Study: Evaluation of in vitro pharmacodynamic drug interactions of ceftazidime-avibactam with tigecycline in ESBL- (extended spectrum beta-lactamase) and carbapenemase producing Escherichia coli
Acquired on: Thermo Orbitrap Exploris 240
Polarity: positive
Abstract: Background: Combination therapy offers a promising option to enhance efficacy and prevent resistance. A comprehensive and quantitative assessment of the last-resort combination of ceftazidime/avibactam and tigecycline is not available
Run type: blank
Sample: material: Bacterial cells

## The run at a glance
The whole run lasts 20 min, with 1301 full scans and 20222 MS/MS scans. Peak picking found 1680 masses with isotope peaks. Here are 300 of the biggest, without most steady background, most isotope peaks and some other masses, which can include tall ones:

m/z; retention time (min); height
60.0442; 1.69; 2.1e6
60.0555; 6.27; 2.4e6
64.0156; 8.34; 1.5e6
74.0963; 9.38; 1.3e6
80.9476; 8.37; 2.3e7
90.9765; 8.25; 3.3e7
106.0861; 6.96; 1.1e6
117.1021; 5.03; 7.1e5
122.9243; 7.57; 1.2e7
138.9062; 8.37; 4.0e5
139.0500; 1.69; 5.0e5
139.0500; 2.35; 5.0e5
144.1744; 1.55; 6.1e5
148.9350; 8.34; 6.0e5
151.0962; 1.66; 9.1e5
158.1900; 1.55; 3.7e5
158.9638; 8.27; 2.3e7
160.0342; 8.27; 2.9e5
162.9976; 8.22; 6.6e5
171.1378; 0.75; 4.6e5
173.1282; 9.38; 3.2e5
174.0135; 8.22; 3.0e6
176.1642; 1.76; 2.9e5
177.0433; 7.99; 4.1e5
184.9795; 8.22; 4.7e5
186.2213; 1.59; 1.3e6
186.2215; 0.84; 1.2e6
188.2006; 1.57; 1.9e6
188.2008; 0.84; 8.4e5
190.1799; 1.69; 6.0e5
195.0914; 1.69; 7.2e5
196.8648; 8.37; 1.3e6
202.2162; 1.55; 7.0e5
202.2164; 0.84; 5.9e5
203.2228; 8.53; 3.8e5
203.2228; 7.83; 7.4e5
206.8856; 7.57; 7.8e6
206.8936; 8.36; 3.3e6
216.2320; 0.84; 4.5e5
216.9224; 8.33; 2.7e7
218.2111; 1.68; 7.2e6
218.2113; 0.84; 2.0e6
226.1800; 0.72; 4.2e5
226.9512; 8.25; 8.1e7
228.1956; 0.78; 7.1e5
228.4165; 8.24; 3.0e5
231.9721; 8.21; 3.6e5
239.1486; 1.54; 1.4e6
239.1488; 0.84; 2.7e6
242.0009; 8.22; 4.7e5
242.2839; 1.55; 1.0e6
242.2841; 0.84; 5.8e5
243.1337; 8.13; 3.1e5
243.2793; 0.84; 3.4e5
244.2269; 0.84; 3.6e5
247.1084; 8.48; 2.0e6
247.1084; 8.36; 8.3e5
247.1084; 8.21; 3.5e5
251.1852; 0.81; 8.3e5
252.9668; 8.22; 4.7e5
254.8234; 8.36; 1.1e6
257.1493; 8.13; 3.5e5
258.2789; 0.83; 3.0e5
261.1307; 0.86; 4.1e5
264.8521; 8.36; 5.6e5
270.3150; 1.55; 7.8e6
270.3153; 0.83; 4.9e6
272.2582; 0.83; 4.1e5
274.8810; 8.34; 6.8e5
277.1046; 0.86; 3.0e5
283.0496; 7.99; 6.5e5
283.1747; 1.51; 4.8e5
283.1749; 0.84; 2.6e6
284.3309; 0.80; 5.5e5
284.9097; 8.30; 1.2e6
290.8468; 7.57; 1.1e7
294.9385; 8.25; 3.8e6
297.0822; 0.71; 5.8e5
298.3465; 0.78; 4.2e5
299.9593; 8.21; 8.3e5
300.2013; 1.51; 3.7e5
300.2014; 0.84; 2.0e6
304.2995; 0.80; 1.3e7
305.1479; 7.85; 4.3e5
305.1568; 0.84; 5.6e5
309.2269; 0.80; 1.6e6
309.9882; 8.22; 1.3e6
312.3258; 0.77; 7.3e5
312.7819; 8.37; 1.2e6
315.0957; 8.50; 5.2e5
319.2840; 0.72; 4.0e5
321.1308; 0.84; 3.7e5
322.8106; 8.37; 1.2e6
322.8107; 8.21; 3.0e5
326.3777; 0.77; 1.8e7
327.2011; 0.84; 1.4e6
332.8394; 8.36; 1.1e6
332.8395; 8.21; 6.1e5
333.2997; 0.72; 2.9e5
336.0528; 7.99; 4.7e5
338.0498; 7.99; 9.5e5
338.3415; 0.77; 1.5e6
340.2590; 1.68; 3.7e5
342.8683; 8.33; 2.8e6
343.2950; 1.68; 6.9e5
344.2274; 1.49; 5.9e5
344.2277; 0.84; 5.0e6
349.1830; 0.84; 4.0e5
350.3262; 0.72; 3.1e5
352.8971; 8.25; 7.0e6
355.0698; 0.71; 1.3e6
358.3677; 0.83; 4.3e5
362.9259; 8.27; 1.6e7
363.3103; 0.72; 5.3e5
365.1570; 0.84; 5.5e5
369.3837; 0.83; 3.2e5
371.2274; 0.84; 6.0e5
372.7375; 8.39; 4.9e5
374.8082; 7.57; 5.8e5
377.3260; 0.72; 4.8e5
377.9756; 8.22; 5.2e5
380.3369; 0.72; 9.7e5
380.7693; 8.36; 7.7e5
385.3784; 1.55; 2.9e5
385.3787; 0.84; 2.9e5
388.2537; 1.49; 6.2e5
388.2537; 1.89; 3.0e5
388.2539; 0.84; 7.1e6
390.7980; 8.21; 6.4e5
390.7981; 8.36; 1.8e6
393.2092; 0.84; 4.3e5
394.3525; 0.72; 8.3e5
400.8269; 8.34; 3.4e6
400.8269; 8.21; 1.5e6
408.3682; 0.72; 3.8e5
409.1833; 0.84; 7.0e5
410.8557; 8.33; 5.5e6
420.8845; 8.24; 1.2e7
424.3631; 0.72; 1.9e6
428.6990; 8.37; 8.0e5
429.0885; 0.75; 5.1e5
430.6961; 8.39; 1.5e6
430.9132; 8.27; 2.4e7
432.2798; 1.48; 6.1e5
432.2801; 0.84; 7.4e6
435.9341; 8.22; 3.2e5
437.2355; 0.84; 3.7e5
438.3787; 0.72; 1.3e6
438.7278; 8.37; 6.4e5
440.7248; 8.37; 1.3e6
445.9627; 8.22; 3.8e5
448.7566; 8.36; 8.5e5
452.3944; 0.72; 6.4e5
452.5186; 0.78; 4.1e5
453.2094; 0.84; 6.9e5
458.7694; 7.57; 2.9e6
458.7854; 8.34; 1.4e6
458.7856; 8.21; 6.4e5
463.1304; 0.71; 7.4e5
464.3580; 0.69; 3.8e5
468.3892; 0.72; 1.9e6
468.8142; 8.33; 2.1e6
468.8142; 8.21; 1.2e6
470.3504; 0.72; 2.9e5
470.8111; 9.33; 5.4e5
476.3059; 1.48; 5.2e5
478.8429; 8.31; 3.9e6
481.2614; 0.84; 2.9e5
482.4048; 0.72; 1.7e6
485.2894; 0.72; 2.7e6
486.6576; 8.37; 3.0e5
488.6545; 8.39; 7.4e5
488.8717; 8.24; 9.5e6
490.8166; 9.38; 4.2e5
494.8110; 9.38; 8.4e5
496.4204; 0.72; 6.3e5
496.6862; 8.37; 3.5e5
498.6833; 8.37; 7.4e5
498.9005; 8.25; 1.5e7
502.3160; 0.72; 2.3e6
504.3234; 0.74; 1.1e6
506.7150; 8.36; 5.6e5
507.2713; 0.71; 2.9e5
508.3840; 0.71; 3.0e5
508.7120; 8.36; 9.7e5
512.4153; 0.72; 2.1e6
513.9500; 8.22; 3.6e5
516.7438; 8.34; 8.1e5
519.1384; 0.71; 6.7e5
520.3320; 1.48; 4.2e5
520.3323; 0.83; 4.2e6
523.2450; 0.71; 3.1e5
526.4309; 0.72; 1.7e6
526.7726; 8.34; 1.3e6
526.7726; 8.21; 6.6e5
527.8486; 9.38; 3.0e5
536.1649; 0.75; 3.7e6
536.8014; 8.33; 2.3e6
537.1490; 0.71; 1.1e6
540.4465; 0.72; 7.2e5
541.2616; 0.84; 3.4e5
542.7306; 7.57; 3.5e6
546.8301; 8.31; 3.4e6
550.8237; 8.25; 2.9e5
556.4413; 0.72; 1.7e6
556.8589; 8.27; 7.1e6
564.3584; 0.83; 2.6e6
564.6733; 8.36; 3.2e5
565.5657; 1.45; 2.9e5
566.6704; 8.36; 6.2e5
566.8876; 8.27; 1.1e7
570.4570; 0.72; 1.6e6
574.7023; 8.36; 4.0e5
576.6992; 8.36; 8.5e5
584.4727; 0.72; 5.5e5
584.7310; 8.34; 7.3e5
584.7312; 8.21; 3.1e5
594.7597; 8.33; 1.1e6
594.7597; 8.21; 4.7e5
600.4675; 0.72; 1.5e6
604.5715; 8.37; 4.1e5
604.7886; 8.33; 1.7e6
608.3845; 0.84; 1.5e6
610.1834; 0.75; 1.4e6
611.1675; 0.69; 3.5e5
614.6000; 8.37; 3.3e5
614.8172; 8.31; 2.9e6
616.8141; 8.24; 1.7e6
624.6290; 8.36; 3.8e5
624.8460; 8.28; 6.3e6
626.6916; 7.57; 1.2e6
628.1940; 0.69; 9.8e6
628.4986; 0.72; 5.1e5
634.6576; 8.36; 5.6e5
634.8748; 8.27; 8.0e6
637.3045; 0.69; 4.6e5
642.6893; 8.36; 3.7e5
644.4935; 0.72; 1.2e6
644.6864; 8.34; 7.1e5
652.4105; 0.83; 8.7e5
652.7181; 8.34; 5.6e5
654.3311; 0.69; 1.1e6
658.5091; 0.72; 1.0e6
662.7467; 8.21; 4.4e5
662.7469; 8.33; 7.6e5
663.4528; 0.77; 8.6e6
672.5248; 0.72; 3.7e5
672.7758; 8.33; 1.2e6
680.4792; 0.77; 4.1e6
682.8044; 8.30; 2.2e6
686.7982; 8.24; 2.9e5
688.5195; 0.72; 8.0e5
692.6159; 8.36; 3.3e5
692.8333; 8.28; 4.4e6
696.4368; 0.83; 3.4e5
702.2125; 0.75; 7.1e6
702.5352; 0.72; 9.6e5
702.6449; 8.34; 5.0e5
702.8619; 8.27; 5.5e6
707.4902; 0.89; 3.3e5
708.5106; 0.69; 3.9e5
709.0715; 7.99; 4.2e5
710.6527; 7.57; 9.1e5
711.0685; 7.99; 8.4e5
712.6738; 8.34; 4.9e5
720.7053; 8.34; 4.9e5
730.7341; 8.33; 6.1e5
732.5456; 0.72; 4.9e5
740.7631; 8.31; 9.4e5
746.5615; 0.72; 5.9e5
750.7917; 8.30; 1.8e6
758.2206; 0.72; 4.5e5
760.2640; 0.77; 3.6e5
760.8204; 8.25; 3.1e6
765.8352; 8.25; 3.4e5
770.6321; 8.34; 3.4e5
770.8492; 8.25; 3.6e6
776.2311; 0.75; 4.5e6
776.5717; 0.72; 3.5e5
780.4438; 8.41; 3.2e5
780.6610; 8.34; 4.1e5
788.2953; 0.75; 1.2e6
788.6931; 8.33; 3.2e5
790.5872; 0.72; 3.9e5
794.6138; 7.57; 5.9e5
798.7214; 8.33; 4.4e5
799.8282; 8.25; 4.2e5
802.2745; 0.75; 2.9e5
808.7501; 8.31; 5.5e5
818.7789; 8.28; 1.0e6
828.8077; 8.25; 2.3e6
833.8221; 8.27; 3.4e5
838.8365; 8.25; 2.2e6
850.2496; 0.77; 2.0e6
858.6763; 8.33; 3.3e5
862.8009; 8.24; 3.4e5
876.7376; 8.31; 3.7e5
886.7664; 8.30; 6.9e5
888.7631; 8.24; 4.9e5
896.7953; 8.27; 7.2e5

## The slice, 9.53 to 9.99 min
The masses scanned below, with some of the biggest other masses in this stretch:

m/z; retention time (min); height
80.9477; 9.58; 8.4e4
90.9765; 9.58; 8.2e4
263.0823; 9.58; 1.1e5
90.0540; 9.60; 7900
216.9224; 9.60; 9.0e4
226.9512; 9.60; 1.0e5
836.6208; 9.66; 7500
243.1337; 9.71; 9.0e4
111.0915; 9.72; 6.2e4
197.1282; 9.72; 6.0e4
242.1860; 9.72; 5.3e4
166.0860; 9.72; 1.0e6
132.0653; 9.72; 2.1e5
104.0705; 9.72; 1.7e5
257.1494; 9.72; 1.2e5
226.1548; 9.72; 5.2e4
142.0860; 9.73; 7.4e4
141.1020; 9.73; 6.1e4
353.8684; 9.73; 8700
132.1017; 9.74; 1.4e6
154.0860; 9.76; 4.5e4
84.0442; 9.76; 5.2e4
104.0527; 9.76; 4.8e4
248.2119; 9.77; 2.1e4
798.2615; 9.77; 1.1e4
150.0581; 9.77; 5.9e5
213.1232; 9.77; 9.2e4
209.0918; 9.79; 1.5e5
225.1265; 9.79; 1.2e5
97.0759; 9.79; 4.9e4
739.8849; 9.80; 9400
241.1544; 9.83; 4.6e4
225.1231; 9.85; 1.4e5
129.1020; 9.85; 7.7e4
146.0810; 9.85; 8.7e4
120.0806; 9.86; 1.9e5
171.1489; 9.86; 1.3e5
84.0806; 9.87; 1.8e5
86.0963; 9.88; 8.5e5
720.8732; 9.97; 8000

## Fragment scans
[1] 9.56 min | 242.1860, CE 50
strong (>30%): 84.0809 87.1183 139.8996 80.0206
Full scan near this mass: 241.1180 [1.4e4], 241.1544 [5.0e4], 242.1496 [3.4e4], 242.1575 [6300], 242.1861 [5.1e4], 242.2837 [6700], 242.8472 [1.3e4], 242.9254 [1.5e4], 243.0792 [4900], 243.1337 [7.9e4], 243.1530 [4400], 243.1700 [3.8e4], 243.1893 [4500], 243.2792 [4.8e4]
Composition C12H24N3O2+; not identified further. A better scan would help confirm this.

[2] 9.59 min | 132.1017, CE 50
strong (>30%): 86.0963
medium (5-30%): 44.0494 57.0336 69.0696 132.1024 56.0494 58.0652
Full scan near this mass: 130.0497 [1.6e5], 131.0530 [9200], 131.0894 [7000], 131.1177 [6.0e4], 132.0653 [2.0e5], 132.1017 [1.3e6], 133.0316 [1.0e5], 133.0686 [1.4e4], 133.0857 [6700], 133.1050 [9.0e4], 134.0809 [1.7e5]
Likely Leucine, CC(C)CC(N)C(=O)O or a close isomer (C6H13NO2, [M+H]+). Estimated probability 0.83. Likely class: Carboxylic acids and derivatives.
Annotated peaks: m/z 44.0494 C2H6N+ | m/z 56.0494 C3H6N+ | m/z 57.0336 C3H5O+ | m/z 58.0652 C3H8N+ | m/z 69.0696 C5H9+ | m/z 86.0963 C5H12N+ | m/z 132.1024 precursor

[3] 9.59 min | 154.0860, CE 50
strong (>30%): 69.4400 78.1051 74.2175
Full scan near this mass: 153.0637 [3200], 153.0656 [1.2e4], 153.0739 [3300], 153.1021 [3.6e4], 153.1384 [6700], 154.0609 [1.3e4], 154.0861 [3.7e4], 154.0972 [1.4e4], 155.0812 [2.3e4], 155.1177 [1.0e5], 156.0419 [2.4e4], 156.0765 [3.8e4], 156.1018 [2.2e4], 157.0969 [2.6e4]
Composition C8H12NO2+; not identified further. A better scan would help confirm this. Much of the strong signal is not assigned to this ion.

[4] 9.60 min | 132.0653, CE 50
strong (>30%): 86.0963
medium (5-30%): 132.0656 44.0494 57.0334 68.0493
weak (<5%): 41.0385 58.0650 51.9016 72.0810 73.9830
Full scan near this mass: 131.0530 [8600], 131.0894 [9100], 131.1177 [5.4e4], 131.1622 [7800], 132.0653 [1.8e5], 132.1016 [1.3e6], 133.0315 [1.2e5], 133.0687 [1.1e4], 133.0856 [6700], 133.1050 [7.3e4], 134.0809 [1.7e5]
Composition C5H10NO3+; not identified further. Much of the strong signal is not assigned to this ion. The spectrum may be mixed.

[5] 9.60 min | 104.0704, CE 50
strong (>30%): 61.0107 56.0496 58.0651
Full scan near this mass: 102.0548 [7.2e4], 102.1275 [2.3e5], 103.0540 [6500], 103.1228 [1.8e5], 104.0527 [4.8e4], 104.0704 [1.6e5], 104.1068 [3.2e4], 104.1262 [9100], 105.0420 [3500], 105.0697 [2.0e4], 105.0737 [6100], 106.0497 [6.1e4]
Likely formula C4H9NO2 ([M+H]+, ion C4H10NO2+). Estimated probability 0.85.
Annotated peaks: m/z 56.0496 C3H6N+ | m/z 58.0651 C3H8N+
Structure candidates for C4H9NO2 [M+H]+, most likely first: (3-aminooxetan-3-yl)methanol, NC1(CO)COC1 0.11 | none of these 0.89

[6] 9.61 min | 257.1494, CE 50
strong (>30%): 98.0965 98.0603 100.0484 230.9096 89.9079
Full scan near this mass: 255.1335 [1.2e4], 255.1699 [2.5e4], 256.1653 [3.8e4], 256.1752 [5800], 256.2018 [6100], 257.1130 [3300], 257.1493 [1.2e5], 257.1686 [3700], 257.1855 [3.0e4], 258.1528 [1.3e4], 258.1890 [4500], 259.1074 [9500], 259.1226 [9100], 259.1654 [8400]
Likely formula C12H20N2O4 ([M+H]+, ion C12H21N2O4+). A better scan would help confirm this. Estimated probability 0.71.
Annotated peaks: m/z 98.0603 C5H8NO+ | m/z 98.0965 C6H12N+
Structure candidates for C12H20N2O4 [M+H]+, most likely first: CCC(C)C(NC(=O)CN1CCCC1=O)C(=O)O 0.09 | CC(C)CC(NC(=O)C1CCCN1C=O)C(=O)O (in silico) 0.05 | CCC(C)C(NC(=O)C1CCCN1C=O)C(=O)O (in silico) 0.05 | CC(C)CC(NC(=O)CN1CCCC1=O)C(=O)O 0.03 | none of these 0.78

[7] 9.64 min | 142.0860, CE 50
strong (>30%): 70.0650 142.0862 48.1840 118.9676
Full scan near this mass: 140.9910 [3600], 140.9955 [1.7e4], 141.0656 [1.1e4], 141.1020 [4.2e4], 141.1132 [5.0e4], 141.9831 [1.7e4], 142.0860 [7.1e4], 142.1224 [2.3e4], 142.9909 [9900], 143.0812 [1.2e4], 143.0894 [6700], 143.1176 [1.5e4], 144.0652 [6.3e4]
Composition C7H12NO2+; not identified further. A better scan would help confirm this. Estimated probability 0.98.
Annotated peaks: m/z 70.0650 C4H8N+ | m/z 142.0862 precursor

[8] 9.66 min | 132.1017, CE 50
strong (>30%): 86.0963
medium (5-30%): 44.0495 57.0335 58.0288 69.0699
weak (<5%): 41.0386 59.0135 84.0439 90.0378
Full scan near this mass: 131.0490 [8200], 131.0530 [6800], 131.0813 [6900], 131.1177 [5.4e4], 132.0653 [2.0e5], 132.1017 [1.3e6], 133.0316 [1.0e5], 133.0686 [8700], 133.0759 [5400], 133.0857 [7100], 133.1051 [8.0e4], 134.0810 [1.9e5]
Likely Leucine, CC(C)CC(N)C(=O)O or a close isomer (C6H13NO2, [M+H]+). Estimated probability 0.83.
Annotated peaks: m/z 41.0386 C3H5+ | m/z 44.0495 C2H6N+ | m/z 57.0335 C3H5O+ | m/z 58.0288 C2H4NO+ | m/z 69.0699 C5H9+ | m/z 86.0963 C5H12N+

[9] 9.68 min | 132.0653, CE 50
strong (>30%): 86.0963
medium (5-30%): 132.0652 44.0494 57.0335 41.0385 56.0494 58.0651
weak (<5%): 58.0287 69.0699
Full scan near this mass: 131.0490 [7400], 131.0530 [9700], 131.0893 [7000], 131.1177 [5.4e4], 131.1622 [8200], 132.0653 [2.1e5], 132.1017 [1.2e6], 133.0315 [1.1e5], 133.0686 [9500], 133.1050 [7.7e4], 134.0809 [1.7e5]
Composition C5H10NO3+; not identified further. Much of the strong signal is not assigned to this ion. The spectrum may be mixed.

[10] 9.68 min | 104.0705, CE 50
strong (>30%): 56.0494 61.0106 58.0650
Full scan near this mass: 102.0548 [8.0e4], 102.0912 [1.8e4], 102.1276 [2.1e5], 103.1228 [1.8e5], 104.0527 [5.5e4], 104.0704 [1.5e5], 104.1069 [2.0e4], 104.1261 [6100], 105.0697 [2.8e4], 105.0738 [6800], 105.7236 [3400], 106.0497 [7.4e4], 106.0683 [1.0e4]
Likely formula C4H9NO2 ([M+H]+, ion C4H10NO2+). Estimated probability 0.85.
Annotated peaks: m/z 56.0494 C3H6N+ | m/z 58.0650 C3H8N+
Structure candidates for C4H9NO2 [M+H]+, most likely first: (3-aminooxetan-3-yl)methanol, NC1(CO)COC1 0.11 | none of these 0.89

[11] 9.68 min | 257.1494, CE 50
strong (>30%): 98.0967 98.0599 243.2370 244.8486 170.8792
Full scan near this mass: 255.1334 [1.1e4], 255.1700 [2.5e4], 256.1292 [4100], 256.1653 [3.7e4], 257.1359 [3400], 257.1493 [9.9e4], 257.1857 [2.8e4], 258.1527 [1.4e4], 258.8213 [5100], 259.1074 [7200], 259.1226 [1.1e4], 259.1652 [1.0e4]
Likely formula C12H20N2O4 ([M+H]+, ion C12H21N2O4+). Estimated probability 0.71. Likely class: Carboxylic acids and derivatives. A better scan would help confirm this.
Annotated peaks: m/z 98.0599 C5H8NO+ | m/z 98.0967 C6H12N+
Structure candidates for C12H20N2O4 [M+H]+, most likely first: CCC(C)C(NC(=O)CN1CCCC1=O)C(=O)O 0.09 | CC(C)CC(NC(=O)C1CCCN1C=O)C(=O)O (in silico) 0.05 | CCC(C)C(NC(=O)C1CCCN1C=O)C(=O)O (in silico) 0.05 | CC(C)CC(NC(=O)CN1CCCC1=O)C(=O)O 0.03 | none of these 0.78

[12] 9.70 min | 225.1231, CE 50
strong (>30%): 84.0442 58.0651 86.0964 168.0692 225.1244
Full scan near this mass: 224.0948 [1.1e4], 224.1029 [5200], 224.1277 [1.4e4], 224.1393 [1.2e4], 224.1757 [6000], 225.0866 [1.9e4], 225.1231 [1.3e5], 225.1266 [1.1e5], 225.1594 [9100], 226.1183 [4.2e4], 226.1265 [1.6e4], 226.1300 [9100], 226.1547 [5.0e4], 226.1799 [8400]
Composition C11H17N2O3+; not identified further. A better scan would help confirm this. Estimated probability 0.97. The spectrum may be mixed.
Annotated peaks: m/z 58.0651 C3H8N+ | m/z 84.0442 C4H6NO+ | m/z 86.0964 C5H12N+ | m/z 225.1244 precursor

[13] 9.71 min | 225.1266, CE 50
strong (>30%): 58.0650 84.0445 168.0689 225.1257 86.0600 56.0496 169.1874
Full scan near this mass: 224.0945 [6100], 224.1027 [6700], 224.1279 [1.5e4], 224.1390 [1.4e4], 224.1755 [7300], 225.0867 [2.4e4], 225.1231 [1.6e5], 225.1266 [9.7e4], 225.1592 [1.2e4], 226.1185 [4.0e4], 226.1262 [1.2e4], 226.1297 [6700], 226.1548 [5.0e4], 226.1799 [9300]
Likely formula C8H20N2O3S ([M+H]+, ion C8H21N2O3S+). Estimated probability 0.74. The spectrum may be mixed.
Annotated peaks: m/z 56.0496 C3H6N+ | m/z 58.0650 C3H8N+ | m/z 84.0445 C4H6NO+ | m/z 86.0600 C4H8NO+ | m/z 168.0689 C5H14NO3S+ | m/z 225.1257 precursor

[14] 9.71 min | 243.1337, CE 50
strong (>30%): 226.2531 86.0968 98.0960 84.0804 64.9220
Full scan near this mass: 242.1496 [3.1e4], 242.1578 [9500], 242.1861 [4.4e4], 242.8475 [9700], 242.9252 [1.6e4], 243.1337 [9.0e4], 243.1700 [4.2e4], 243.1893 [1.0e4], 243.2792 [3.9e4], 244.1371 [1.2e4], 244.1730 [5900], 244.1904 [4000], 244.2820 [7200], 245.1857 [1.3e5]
Composition C11H19N2O4+; not identified further. A better scan would help confirm this. Estimated probability 0.96. The spectrum may be mixed.
Annotated peaks: m/z 84.0804 C5H10N+ | m/z 86.0968 C5H12N+ | m/z 98.0960 C6H12N+

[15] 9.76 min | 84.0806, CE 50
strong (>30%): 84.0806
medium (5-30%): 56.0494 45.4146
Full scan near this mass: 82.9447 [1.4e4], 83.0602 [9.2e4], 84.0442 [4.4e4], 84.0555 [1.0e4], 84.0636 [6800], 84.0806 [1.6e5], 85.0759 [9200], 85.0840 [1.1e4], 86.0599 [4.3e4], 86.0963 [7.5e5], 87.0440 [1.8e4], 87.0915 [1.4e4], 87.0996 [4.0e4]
Composition C5H10N+; not identified further. A better scan would help confirm this. Estimated probability 0.98.
Annotated peaks: m/z 56.0494 C3H6N+ | m/z 84.0806 precursor
Structure candidates for C5H9N [M+H]+, most likely first: Pentanenitrile, CCCCC#N 0.23 | 2-ethylcyclopropan-1-imine, CCC1CC1=N 0.04 | 2-Methylbutyronitrile, CCC(C)C#N 0.04 | none of these 0.69

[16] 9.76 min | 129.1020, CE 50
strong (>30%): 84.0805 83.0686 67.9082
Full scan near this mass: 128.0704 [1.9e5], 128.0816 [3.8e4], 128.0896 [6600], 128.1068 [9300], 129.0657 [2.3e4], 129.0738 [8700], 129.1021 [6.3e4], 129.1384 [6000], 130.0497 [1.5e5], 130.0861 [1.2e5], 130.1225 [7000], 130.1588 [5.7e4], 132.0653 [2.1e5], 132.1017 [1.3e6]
Likely formula C6H12N2O ([M+H]+, ion C6H13N2O+). Much of the strong signal is not assigned to this ion.

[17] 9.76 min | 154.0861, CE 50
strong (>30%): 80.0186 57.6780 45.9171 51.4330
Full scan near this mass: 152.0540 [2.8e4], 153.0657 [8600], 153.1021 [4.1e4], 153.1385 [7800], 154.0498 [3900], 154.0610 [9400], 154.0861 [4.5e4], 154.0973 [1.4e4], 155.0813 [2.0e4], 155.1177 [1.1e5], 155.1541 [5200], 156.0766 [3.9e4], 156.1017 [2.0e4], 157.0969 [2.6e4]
Composition C8H12NO2+; not identified further. A better scan would help confirm this. Much of the strong signal is not assigned to this ion.

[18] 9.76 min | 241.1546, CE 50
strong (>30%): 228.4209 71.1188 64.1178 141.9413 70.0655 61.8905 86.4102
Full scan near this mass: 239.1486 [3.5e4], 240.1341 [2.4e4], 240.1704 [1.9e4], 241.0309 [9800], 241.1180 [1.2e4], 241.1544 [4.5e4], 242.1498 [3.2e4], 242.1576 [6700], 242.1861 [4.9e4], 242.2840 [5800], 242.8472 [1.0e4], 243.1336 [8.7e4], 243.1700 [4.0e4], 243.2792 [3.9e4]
Composition C12H21N2O3+; not identified further. A better scan would help confirm this. Much of the strong signal is not assigned to this ion.

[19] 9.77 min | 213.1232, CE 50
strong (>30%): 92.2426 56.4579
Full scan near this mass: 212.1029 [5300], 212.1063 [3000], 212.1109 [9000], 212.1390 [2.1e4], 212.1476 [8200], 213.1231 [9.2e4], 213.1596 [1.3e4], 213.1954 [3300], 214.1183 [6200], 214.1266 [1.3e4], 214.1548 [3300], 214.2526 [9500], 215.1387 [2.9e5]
Tentative composition C10H17N2O3+. A better scan would help confirm this. Much of the strong signal is not assigned to this ion.

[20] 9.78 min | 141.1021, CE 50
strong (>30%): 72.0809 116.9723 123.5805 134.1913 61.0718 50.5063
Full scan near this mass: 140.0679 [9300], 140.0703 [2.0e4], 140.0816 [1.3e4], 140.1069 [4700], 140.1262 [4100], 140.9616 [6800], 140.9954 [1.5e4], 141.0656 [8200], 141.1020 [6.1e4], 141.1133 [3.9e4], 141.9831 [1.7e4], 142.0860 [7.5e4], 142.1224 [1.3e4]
Likely formula C7H12N2O ([M+H]+, ion C7H13N2O+). Much of the strong signal is not assigned to this ion. The spectrum may be mixed.

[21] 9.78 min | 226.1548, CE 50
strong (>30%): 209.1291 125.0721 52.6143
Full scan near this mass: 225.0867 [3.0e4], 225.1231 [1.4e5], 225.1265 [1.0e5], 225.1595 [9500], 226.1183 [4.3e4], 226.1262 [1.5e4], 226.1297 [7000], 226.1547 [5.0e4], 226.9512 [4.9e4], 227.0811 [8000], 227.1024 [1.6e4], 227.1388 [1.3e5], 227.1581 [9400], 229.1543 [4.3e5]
Composition C11H20N3O2+; not identified further. A better scan would help confirm this. The spectrum may be mixed.

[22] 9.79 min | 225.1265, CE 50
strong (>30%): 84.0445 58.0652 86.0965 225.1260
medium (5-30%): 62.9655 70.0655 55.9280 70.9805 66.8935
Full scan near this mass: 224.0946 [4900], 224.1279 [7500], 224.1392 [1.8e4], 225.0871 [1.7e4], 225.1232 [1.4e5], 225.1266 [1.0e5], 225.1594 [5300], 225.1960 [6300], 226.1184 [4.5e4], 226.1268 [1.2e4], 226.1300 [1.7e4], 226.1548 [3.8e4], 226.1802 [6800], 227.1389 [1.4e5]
Composition C8H21N2O3S+; not identified further. Estimated probability 0.98. Likely class: Organic sulfonic acids and derivatives. A better scan would help confirm this. The spectrum may be mixed.
Annotated peaks: m/z 58.0652 C3H8N+ | m/z 70.0655 C4H8N+ | m/z 84.0445 C4H6NO+ | m/z 86.0965 C5H12N+ | m/z 225.1260 precursor

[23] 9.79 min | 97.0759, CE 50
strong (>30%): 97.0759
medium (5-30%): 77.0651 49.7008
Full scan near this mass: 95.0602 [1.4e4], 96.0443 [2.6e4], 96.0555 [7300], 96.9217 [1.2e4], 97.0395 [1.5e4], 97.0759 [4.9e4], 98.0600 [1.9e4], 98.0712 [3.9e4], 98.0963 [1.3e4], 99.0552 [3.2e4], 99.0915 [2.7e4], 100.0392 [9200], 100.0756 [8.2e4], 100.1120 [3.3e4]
Tentative composition C5H9N2+. This ion alone may not settle the call.

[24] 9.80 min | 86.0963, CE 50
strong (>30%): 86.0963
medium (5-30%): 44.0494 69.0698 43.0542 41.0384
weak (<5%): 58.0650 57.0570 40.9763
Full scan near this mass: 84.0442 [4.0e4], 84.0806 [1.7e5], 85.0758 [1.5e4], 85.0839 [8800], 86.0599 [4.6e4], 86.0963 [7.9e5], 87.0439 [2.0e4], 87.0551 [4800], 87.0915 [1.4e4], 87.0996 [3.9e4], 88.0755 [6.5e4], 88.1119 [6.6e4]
Composition C5H12N+; not identified further. May be an in-source fragment. Estimated probability 1.00.
Annotated peaks: m/z 41.0384 C3H5+ | m/z 43.0542 C3H7+ | m/z 44.0494 C2H6N+ | m/z 58.0650 C3H8N+ | m/z 69.0698 C5H9+ | m/z 86.0963 precursor

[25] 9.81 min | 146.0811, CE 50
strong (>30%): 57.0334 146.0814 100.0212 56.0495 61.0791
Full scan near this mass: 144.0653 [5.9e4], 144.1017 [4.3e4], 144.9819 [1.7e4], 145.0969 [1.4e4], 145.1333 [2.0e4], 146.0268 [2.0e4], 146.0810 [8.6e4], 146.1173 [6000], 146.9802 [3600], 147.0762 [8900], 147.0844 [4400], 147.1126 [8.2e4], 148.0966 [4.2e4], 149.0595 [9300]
Composition C6H12NO3+; not identified further. Estimated probability 0.98.
Annotated peaks: m/z 56.0495 C3H6N+ | m/z 57.0334 C3H5O+ | m/z 146.0814 precursor

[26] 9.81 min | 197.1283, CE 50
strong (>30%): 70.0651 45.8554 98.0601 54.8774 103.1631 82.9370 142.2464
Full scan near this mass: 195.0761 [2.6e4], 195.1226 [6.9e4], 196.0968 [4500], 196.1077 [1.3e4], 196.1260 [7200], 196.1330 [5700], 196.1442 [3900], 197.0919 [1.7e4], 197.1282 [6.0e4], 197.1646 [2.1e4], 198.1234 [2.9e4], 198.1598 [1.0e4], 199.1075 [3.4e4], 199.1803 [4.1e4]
Likely formula C10H16N2O2 ([M+H]+, ion C10H17N2O2+). Much of the strong signal is not assigned to this ion.

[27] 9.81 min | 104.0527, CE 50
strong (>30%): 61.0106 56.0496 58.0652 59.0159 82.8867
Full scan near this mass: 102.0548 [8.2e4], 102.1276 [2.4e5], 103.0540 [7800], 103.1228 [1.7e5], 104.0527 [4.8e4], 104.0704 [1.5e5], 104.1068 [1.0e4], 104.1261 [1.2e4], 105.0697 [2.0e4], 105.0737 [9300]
Composition C4H10NS+; not identified further. May be an in-source fragment. Estimated probability 1.00.
Annotated peaks: m/z 56.0496 C3H6N+ | m/z 58.0652 C3H8N+ | m/z 61.0106 C2H5S+

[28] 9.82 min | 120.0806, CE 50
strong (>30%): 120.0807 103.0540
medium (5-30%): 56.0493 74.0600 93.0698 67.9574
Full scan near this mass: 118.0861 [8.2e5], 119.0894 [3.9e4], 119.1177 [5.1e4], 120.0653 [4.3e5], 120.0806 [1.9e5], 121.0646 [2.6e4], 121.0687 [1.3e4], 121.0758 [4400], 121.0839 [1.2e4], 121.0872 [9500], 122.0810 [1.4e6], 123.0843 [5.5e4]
Composition C8H10N+; not identified further. Estimated probability 1.00.
Annotated peaks: m/z 56.0493 C3H6N+ | m/z 93.0698 C7H9+ | m/z 103.0540 C8H7+ | m/z 120.0807 precursor

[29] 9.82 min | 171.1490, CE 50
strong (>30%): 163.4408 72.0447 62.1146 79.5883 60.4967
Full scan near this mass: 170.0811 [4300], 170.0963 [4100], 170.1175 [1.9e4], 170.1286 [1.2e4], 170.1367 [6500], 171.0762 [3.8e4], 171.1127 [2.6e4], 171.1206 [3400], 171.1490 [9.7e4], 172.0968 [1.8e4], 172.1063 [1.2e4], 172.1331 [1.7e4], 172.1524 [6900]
Composition C9H19N2O+; not identified further. A better scan would help confirm this. Much of the strong signal is not assigned to this ion.

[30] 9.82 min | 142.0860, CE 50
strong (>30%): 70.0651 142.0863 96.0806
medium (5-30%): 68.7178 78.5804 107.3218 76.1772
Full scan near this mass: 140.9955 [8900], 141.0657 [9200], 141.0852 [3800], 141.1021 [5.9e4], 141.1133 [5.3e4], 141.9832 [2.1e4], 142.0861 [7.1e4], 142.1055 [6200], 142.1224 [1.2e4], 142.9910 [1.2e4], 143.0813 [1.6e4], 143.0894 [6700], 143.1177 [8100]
Composition C7H12NO2+; not identified further. Estimated probability 1.00.
Annotated peaks: m/z 70.0651 C4H8N+ | m/z 96.0806 C6H10N+ | m/z 142.0863 precursor
Structure candidates for C7H11NO2 [M+H]+, most likely first: CC1OC(=O)C2CCCN12 0.14 | none of these 0.86

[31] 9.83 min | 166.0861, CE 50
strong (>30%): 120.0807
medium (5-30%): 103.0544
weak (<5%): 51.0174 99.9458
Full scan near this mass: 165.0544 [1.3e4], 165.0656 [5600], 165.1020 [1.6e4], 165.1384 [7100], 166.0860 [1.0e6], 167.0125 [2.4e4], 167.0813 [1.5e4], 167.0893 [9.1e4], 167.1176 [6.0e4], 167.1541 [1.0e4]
Likely formula C9H11NO2 ([M+H]+, ion C9H12NO2+). Estimated probability 0.91.
Annotated peaks: m/z 103.0544 C8H7+ | m/z 120.0807 C8H10N+
Structure candidates for C9H11NO2 [M+H]+, most likely first: Phenylalanine, NC(Cc1ccccc1)C(=O)O 0.26 | Atrolactamide, CC(O)(C(N)=O)c1ccccc1 0.04 | none of these 0.70

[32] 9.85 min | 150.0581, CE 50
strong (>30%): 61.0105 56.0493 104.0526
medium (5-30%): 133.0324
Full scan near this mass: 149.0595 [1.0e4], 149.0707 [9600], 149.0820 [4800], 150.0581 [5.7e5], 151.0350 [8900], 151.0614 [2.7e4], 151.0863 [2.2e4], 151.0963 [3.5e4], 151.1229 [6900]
[M+H]+ of C5H11NO2S: Methionine, CSCCC(N)C(=O)O. Estimated probability 0.90.
Annotated peaks: m/z 56.0493 C3H6N+ | m/z 61.0105 C2H5S+ | m/z 104.0526 C4H10NS+ | m/z 133.0324 C5H9O2S+
Structure candidates for C5H11NO2S [M+H]+, most likely first: Methionine, CSCCC(N)C(=O)O 0.90 | none of these 0.10

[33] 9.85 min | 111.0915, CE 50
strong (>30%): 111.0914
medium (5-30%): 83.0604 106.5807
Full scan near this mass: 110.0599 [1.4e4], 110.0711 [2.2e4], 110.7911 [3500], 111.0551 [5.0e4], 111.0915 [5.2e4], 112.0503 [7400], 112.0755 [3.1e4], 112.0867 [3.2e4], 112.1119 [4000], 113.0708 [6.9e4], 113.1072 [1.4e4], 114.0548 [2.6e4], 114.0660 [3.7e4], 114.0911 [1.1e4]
Composition C6H11N2+; not identified further. A better scan would help confirm this. Estimated probability 0.98. The spectrum may be mixed.
Annotated peaks: m/z 83.0604 C4H7N2+ | m/z 111.0914 precursor

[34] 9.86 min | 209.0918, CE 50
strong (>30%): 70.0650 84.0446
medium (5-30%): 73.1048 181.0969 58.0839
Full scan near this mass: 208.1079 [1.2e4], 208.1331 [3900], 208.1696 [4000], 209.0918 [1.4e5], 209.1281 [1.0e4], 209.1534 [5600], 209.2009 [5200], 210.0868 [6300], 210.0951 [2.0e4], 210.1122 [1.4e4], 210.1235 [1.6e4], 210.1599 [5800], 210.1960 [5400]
Composition C10H13N2O3+; not identified further. Estimated probability 0.98.
Annotated peaks: m/z 70.0650 C4H8N+ | m/z 84.0446 C4H6NO+ | m/z 181.0969 C9H13N2O2+

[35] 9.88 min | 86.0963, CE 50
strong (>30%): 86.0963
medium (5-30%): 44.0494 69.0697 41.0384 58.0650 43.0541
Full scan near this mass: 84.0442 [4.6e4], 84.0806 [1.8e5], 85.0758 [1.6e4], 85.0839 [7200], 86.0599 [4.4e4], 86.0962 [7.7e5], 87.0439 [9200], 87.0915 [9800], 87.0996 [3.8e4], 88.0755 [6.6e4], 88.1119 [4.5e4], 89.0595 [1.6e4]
Composition C5H12N+; not identified further. May be an in-source fragment. Estimated probability 1.00.
Annotated peaks: m/z 41.0384 C3H5+ | m/z 43.0541 C3H7+ | m/z 44.0494 C2H6N+ | m/z 58.0650 C3H8N+ | m/z 69.0697 C5H9+ | m/z 86.0963 precursor

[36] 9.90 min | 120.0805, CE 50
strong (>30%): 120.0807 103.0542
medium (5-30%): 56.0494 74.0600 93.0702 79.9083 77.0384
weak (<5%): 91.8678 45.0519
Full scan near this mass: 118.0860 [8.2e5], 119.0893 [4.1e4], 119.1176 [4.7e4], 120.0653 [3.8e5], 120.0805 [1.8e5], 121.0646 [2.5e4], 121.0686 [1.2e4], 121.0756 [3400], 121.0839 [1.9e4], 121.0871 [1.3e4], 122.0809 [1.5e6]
Composition C8H10N+; not identified further. May be an in-source fragment. Estimated probability 1.00.
Annotated peaks: m/z 56.0494 C3H6N+ | m/z 77.0384 C6H5+ | m/z 93.0702 C7H9+ | m/z 103.0542 C8H7+ | m/z 120.0807 precursor

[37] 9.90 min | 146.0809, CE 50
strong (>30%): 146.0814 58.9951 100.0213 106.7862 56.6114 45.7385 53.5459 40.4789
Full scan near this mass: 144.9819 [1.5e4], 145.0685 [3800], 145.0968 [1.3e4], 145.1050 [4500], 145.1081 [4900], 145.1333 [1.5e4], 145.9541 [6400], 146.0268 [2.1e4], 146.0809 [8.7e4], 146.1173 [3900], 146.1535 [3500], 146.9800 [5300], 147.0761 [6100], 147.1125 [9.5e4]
Composition C6H12NO3+; not identified further. A better scan would help confirm this. Much of the strong signal is not assigned to this ion.

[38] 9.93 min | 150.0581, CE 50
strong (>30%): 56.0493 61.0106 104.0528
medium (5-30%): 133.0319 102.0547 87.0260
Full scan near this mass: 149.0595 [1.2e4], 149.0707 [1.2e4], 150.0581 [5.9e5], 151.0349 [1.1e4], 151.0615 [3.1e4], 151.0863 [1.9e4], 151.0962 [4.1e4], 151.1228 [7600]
Putatively Methionine (C5H11NO2S, [M+H]+): CSCCC(N)C(=O)O.
Annotated peaks: m/z 56.0493 C3H6N+ | m/z 61.0106 C2H5S+ | m/z 87.0260 C4H7S+ | m/z 102.0547 C4H8NO2+ | m/z 104.0528 C4H10NS+ | m/z 133.0319 C5H9O2S+

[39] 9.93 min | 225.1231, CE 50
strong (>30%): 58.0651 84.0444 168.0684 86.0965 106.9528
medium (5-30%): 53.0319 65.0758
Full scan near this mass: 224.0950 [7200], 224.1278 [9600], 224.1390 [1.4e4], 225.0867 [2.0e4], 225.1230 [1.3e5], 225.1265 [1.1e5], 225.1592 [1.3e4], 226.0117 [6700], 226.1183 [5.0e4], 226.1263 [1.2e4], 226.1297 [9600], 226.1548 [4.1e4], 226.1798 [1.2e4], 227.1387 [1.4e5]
Composition C11H17N2O3+; not identified further. Estimated probability 0.99.
Annotated peaks: m/z 58.0651 C3H8N+ | m/z 84.0444 C4H6NO+ | m/z 86.0965 C5H12N+

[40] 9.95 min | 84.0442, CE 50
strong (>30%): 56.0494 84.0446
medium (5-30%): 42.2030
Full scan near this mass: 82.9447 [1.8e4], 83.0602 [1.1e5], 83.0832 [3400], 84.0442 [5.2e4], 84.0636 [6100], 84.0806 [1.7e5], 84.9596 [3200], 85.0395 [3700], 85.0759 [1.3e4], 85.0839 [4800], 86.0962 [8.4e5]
Likely formula C4H5NO ([M+H]+, ion C4H6NO+). A better scan would help confirm this. Estimated probability 0.75. The spectrum may be mixed.
Annotated peaks: m/z 56.0494 C3H6N+ | m/z 84.0446 precursor

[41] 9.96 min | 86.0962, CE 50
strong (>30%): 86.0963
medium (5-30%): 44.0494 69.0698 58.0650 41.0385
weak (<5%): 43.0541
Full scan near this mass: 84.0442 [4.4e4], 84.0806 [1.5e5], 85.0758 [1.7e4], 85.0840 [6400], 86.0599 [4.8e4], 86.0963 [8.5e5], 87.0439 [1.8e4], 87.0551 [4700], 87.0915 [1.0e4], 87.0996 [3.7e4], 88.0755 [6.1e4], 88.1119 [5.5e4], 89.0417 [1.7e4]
Composition C5H12N+; not identified further. May be an in-source fragment. Estimated probability 1.00.
Annotated peaks: m/z 41.0385 C3H5+ | m/z 43.0541 C3H7+ | m/z 44.0494 C2H6N+ | m/z 58.0650 C3H8N+ | m/z 69.0698 C5H9+ | m/z 86.0963 precursor

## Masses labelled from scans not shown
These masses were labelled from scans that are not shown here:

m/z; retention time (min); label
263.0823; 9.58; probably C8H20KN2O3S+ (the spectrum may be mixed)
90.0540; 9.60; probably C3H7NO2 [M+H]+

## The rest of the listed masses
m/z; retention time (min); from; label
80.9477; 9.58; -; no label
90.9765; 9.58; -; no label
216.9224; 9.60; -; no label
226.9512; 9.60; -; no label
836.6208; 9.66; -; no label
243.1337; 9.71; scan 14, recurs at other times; probably C11H19N2O4+ (the spectrum may be mixed) (perhaps background, or a peak's tail)
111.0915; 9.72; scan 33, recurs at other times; probably C6H11N2+ (the spectrum may be mixed) (perhaps background, or a peak's tail)
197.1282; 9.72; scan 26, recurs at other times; probably C10H16N2O2 [M+H]+ (the spectrum may be mixed) (perhaps background, or a peak's tail)
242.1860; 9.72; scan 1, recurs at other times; probably C12H24N3O2+ (perhaps background, or a peak's tail)
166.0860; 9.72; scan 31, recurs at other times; probably C9H11NO2 [M+H]+ (perhaps background, or a peak's tail)
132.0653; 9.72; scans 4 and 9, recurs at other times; probably C5H10NO3+ (the spectrum may be mixed) (perhaps background, or a peak's tail)
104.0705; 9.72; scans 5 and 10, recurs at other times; probably C4H9NO2 [M+H]+ (perhaps background, or a peak's tail)
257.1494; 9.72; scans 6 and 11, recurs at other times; probably C12H20N2O4 [M+H]+ (perhaps background, or a peak's tail)
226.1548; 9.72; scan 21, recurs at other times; probably C11H20N3O2+ (the spectrum may be mixed) (perhaps background, or a peak's tail)
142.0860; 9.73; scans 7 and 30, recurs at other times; probably C7H12NO2+ (perhaps background, or a peak's tail)
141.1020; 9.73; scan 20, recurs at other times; probably C7H12N2O [M+H]+ (the spectrum may be mixed) (perhaps background, or a peak's tail)
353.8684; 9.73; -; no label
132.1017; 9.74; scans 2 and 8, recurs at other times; likely Leucine or an isomer, C6H13NO2 [M+H]+ (perhaps background, or a peak's tail)
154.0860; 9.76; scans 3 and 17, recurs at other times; probably C8H12NO2+ (the spectrum may be mixed) (perhaps background, or a peak's tail)
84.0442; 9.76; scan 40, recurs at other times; probably C4H5NO [M+H]+ (the spectrum may be mixed) (perhaps background, or a peak's tail)
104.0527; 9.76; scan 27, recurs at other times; C4H10NS+ (perhaps background, or a peak's tail)
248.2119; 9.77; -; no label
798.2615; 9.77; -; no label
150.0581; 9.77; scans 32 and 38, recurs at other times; Methionine, C5H11NO2S [M+H]+ (perhaps background, or a peak's tail)
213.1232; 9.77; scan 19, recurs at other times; tentatively C10H17N2O3+ (the spectrum may be mixed) (perhaps background, or a peak's tail)
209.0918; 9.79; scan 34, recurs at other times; C10H13N2O3+ (perhaps background, or a peak's tail)
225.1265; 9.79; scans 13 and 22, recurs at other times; probably C8H20N2O3S [M+H]+ (the spectrum may be mixed) (perhaps background, or a peak's tail)
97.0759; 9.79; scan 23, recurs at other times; tentatively C5H9N2+ (perhaps background, or a peak's tail)
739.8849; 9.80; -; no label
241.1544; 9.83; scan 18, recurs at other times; probably C12H21N2O3+ (the spectrum may be mixed) (perhaps background, or a peak's tail)
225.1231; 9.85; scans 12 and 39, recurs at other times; probably C11H17N2O3+ (the spectrum may be mixed) (perhaps background, or a peak's tail)
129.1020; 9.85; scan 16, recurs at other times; probably C6H12N2O [M+H]+ (the spectrum may be mixed) (perhaps background, or a peak's tail)
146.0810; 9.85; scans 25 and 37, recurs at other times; C6H12NO3+ (perhaps background, or a peak's tail)
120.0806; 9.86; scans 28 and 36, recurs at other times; C8H10N+ (perhaps background, or a peak's tail)
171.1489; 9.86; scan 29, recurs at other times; probably C9H19N2O+ (the spectrum may be mixed) (perhaps background, or a peak's tail)
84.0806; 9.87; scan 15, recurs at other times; probably C5H10N+ (perhaps background, or a peak's tail)
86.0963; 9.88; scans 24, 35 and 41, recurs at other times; C5H12N+ (perhaps background, or a peak's tail)
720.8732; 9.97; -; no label